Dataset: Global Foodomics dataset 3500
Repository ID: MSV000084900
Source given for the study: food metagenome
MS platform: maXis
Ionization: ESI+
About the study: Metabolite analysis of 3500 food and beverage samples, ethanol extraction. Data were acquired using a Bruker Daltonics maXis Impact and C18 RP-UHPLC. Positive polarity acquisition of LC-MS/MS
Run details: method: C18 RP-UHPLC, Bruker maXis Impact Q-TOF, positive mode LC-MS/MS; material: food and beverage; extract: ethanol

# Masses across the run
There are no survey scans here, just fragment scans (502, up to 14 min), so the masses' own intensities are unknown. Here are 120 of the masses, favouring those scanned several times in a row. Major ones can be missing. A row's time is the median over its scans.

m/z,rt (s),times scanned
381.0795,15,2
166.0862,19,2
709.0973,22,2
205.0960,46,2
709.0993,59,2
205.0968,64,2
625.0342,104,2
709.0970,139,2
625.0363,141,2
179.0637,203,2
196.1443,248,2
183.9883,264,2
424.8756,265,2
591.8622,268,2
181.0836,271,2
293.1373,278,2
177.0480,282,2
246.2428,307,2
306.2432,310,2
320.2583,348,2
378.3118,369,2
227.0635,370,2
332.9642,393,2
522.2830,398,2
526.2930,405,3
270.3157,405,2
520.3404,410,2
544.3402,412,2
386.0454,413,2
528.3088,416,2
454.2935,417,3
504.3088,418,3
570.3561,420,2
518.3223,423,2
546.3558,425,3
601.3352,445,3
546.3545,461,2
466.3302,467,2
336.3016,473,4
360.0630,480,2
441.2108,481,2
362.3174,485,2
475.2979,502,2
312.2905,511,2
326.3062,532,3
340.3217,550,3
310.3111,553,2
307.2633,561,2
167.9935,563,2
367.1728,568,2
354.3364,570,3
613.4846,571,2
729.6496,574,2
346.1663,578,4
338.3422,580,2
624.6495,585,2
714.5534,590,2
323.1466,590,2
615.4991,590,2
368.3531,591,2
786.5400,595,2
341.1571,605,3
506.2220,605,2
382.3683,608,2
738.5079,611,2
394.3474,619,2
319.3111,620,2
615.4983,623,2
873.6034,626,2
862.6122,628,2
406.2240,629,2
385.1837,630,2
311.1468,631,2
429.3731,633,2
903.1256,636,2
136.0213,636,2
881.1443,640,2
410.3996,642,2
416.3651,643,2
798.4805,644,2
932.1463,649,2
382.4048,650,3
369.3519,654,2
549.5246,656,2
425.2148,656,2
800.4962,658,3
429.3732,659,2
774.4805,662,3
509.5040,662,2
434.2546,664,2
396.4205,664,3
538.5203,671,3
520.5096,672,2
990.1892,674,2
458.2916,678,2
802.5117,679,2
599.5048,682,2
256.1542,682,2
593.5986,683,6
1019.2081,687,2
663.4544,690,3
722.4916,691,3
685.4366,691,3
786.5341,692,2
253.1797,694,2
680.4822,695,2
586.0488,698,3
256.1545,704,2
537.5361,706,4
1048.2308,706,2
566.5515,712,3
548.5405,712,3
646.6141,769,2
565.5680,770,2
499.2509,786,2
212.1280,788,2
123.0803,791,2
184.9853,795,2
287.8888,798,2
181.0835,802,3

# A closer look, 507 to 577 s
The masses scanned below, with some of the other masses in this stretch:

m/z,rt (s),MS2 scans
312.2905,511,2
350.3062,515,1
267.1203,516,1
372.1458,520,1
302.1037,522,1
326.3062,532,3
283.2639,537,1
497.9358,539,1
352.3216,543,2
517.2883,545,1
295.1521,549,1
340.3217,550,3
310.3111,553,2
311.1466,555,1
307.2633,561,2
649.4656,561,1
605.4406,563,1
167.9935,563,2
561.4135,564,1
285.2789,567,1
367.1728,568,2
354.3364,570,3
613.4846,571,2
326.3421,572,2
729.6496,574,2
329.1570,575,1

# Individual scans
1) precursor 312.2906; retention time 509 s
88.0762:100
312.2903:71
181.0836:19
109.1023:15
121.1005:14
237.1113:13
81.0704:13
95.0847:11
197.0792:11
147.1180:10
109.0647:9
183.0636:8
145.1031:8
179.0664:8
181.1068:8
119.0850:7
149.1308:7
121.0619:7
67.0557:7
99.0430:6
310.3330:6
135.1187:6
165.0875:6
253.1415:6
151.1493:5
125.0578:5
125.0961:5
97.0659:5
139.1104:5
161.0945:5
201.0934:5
Ion C19H38NO2+, likely [M+H]+ of C19H37NO2; structure open. Estimated probability 0.90.
Fragment ions: 81.0704 C6H9+; 88.0762 C4H10NO+; 95.0847 C7H11+; 109.0647 C7H9O+; 119.0850 C9H11+; 121.1005 C9H13+; 125.0961 C8H13O+ (C11H25NO lost); 312.2903 C19H38NO2+ (precursor)

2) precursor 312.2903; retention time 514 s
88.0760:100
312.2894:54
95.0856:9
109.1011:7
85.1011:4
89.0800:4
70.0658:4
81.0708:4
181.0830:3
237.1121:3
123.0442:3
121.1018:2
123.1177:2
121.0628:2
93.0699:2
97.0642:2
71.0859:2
Ion C19H38NO2+, likely [M+H]+ of C19H37NO2; structure open. This scan alone may not settle the call. Estimated probability 0.83.
Fragment ions: 85.1011 C6H13+; 88.0760 C4H10NO+; 95.0856 C7H11+; 109.1011 C8H13+; 312.2894 C19H38NO2+ (precursor)

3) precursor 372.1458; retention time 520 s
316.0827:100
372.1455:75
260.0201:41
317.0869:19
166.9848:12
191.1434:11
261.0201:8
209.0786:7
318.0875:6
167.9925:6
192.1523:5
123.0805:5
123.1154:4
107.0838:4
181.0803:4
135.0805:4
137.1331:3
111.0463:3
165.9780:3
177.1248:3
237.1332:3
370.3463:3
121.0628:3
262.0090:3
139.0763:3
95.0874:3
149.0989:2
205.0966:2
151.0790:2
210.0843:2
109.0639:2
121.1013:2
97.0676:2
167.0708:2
Ion C21H26NOS2+, likely [M+H]+ of C21H25NOS2; structure open. Estimated probability 0.88.
Fragment ions: 166.9848 C7H5NS2+•; 191.1434 C13H19O+ (C8H7NS2 lost); 260.0201 C13H10NOS2+ (C8H16 lost); 316.0827 C17H18NOS2+ (C4H8 lost); 372.1455 C21H26NOS2+ (precursor)
Ranked candidates for C21H25NOS2 [M+H]+: CC(C)(C)c1cc(Sc2nc3ccccc3s2)cc(C(C)(C)C)c1O (in silico) (19%); CC(C)(C)c1cc(Sc2nc3ccccc3s2)c(O)c(C(C)(C)C)c1 (in silico) (4%); something else (77%)

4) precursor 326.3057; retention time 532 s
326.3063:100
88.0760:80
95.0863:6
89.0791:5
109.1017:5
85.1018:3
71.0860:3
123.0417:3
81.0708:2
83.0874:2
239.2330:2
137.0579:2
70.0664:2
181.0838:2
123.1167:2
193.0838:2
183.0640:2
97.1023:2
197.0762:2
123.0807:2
The ion is C20H40NO2+. Estimated probability 1.00.
Fragment ions: 88.0760 C4H10NO+; 95.0863 C7H11+; 109.1017 C8H13+; 326.3063 C20H40NO2+ (precursor)
Ranked candidates for C20H39NO2 [M+H]+: 1-morpholin-4-ylhexadecan-1-one, CCCCCCCCCCCCCCCC(=O)N1CCOCC1 (10%); something else (90%)

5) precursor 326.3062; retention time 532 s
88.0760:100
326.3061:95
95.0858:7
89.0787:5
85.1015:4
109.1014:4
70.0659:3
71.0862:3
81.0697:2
The ion is C20H40NO2+. Estimated probability 1.00.
Fragment ions: 85.1015 C6H13+; 88.0760 C4H10NO+; 95.0858 C7H11+; 326.3061 C20H40NO2+ (precursor)

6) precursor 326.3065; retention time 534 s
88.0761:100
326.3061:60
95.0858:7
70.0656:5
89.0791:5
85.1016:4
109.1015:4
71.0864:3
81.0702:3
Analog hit: Ala-C16:0 | CCCCCCCCCCCCCCCC(=O)NC(C)C(=O)O | [M+H]+ | delta -1.9793 | +CH2 -O. That gives C20H39NO2 ([M+H]+). Treat the relationship as a lead only.
Fragment ions: 81.0702 C6H9+; 85.1016 C6H13+; 88.0761 C4H10NO+; 95.0858 C7H11+; 109.1015 C8H13+; 326.3061 C20H40NO2+ (precursor)

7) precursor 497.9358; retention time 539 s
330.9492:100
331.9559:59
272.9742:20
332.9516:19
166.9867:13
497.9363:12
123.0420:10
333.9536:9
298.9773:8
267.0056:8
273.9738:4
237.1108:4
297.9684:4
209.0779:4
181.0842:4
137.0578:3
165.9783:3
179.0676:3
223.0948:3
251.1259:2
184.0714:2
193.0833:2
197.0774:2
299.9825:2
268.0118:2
Likely inorganic or metal-containing ion. This scan alone may not settle the call. Estimated probability 0.77.

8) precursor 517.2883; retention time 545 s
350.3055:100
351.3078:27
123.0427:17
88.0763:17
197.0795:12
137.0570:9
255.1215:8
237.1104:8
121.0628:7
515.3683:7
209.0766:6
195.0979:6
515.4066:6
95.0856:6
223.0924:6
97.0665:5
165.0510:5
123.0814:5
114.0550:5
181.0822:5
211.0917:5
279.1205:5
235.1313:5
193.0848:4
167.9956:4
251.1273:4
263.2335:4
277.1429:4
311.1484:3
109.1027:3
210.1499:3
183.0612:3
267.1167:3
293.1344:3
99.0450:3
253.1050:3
Fragments with one fitting formula: 95.0856 C7H11+, 88.0763 C4H10NO+. No formula scored well. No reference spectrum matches.

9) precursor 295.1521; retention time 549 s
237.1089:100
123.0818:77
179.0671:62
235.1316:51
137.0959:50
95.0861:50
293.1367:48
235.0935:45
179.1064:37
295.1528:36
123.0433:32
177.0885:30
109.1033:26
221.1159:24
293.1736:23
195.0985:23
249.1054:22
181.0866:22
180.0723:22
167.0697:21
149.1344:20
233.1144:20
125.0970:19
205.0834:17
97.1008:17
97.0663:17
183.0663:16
The ion is C14H24NaO5+. May be an in-source fragment. Estimated probability 0.91.
Fragment ions: 95.0861 C7H11+; 97.1008 C7H13+ (C7H11NaO5 lost); 125.0970 C8H13O+ (C6H11NaO4 lost); 137.0959 C9H13O+ (C5H11NaO4 lost); 167.0697 C9H11O3+; 177.0885 C9H14NaO2+ (C5H10O3 lost); 179.0671 C8H12NaO3+ (C6H12O2 lost); 179.1064 C11H15O2+; 181.0866 C10H13O3+; 195.0985 C9H16NaO3+ (C5H8O2 lost); 205.0834 C10H14NaO3+ (C4H10O2 lost); 221.1159 C11H18NaO3+ (C3H6O2 lost); 233.1144 C12H18NaO3+ (C2H6O2 lost); 235.0935 C11H16NaO4+ (C3H8O lost); 235.1316 C12H20NaO3+ (C2H4O2 lost); 237.1089 C11H18NaO4+ (C3H6O lost); 295.1528 C14H24NaO5+ (precursor)

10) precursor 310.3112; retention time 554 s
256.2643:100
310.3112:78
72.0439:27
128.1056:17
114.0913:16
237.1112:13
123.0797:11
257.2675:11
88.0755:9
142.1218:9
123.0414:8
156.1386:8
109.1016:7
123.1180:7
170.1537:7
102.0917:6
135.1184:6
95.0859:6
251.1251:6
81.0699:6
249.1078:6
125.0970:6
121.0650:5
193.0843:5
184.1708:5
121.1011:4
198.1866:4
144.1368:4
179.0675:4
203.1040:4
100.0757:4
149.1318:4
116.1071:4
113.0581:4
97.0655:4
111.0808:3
Ion C20H40NO+, likely [M+H]+ of C20H39NO; structure open. Estimated probability 0.82.
Fragment ions: 72.0439 C3H6NO+; 81.0699 C6H9+; 88.0755 C4H10NO+; 95.0859 C7H11+; 102.0917 C5H12NO+; 109.1016 C8H13+; 114.0913 C6H12NO+ (C14H28 lost); 121.1011 C9H13+; 125.0970 C8H13O+ (C12H27N lost); 142.1218 C8H16NO+ (C12H24 lost); 156.1386 C9H18NO+ (C11H22 lost); 170.1537 C10H20NO+ (C10H20 lost); 256.2643 C16H34NO+ (C4H6 lost); 310.3112 C20H40NO+ (precursor)
Ranked candidates for C20H41NO2 [M+H-H2O]+: (2-amino-2-methylpropyl) hexadecanoate, CCCCCCCCCCCCCCCC(=O)OCC(C)(C)N (9%); something else (91%)

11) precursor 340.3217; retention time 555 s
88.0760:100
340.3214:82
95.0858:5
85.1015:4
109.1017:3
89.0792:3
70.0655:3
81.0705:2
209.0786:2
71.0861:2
Ion C21H42NO2+, likely [M+H]+ of C21H41NO2; structure open. Estimated probability 0.80.
Fragment ions: 85.1015 C6H13+; 88.0760 C4H10NO+; 95.0858 C7H11+; 340.3214 C21H42NO2+ (precursor)
Ranked candidates for C21H41NO2 [M+H]+: 1-morpholin-4-ylheptadecan-1-one, CCCCCCCCCCCCCCCCC(=O)N1CCOCC1 (28%); something else (72%)

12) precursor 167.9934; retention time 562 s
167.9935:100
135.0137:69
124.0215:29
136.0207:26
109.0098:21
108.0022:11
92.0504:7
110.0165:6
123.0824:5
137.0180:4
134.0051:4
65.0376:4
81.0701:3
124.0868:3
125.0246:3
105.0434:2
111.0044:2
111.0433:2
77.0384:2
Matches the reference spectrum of 2-Mercaptobenzothiazole. Formula C7H5NS2, ion [M+H]+, structure S=c1[nH]c2ccccc2s1. (Benzothiazoles).
Fragment ions: 77.0384 C6H5+ phenyl; 92.0504 C6H6N+ (CS2 lost); 108.0022 C6H4S+•; 109.0098 C6H5S+ (CHNS lost); 124.0215 C6H6NS+ (CS lost); 134.0051 C7H4NS+ (H2S lost); 135.0137 C7H5NS+•; 136.0207 C7H6NS+ (S lost); 167.9935 C7H6NS2+ (precursor)

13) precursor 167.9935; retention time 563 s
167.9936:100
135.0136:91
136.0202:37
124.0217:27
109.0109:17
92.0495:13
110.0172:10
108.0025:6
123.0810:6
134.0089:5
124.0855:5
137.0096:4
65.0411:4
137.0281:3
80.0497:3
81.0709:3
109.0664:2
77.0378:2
[M+H]+ of 2-Mercaptobenzothiazole (C7H5NS2); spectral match. c1cccc2sc(=S)[nH]c12.
Fragment ions: 77.0378 C6H5+ phenyl; 92.0495 C6H6N+ (CS2 lost); 109.0109 C6H5S+ (CHNS lost); 124.0217 C6H6NS+ (CS lost); 135.0136 C7H5NS+•; 167.9936 C7H6NS2+ (precursor)

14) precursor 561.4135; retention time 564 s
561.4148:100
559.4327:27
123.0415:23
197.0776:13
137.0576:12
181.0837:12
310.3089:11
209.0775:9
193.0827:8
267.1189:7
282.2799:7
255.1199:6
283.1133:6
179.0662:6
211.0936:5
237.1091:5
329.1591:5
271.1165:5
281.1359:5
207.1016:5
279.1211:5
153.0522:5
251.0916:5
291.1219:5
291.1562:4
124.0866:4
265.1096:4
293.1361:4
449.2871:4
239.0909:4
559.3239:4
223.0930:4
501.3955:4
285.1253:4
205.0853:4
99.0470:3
Fragments with one fitting formula: 124.0866 C6H10N3+. No formula scored well. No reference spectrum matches.

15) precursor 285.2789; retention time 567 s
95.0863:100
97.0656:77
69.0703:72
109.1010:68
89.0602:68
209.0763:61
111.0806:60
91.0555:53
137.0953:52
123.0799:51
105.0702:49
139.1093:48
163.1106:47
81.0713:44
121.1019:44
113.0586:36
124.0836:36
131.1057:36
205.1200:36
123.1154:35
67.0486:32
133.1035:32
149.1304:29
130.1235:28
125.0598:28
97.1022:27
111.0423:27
Tentatively stearic acid, CCCCCCCCCCCCCCCCCC(=O)O or a related isomer (C18H36O2, [M+H]+).

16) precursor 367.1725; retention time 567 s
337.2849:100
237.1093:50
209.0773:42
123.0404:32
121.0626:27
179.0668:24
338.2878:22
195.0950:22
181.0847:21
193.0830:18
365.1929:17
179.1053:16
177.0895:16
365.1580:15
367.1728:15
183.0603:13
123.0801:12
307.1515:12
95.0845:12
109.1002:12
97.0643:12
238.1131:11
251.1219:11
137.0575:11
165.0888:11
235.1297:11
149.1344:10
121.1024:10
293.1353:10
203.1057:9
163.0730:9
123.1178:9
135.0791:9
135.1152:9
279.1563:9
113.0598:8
Tentative composition C17H28NaO7+. This spectrum alone may not be enough to confirm it.

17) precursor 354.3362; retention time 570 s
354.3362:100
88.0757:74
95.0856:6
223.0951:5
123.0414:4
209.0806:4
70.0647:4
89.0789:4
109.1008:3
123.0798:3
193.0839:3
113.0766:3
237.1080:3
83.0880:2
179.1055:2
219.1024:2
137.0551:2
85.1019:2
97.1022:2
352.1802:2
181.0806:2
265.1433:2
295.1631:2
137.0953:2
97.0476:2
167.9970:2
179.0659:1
The ion is C22H44NO2+. This scan alone may not settle the call. Estimated probability 0.94.
Fragment ions: 70.0647 C4H8N+; 88.0757 C4H10NO+; 95.0856 C7H11+; 109.1008 C8H13+; 354.3362 C22H44NO2+ (precursor)

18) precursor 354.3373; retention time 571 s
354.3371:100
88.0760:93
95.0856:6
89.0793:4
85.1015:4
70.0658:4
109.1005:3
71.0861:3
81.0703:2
The ion is C22H44NO2+. Estimated probability 1.00.
Fragment ions: 70.0658 C4H8N+; 85.1015 C6H13+; 88.0760 C4H10NO+; 95.0856 C7H11+; 354.3371 C22H44NO2+ (precursor)

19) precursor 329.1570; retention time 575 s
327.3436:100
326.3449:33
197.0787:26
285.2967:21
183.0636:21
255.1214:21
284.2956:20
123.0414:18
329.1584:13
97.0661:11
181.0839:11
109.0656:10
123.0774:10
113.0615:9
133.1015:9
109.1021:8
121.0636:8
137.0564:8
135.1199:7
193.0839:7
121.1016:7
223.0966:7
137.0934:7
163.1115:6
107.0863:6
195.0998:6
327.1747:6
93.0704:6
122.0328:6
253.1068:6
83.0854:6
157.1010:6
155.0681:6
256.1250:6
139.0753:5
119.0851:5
Fragments with one fitting formula: 157.1010 C12H13+, 133.1015 C10H13+, 121.1016 C9H13+, 119.0851 C9H11+, 109.0656 C7H9O+, 107.0863 C8H11+, 93.0704 C7H9+, 83.0854 C6H11+. No formula scored well. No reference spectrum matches.

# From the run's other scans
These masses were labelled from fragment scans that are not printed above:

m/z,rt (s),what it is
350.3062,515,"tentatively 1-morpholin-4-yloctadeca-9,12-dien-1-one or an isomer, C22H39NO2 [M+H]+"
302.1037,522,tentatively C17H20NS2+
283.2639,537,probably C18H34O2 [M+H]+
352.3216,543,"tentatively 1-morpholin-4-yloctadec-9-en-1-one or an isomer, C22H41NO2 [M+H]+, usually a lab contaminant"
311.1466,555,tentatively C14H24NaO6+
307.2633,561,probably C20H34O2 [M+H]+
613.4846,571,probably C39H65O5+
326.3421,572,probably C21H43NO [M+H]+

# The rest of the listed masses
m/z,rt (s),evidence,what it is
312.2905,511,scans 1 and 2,probably C19H37NO2 [M+H]+
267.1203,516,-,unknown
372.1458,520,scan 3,probably C21H25NOS2 [M+H]+
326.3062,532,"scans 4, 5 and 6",probably C20H39NO2 [M+H]+
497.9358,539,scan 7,probably an inorganic or metal-containing ion
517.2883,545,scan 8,unknown
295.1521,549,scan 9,probably C14H24NaO5+
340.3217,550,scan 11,probably C21H41NO2 [M+H]+
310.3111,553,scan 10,probably C20H39NO [M+H]+
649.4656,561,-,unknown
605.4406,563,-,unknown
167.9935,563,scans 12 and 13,"putatively 2-Mercaptobenzothiazole, C7H5NS2 [M+H]+, usually a lab contaminant"
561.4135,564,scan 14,unknown
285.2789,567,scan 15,"tentatively stearic acid or an isomer, C18H36O2 [M+H]+"
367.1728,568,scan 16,tentatively C17H28NaO7+
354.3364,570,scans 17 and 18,probably C22H44NO2+
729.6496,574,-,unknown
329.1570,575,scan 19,unknown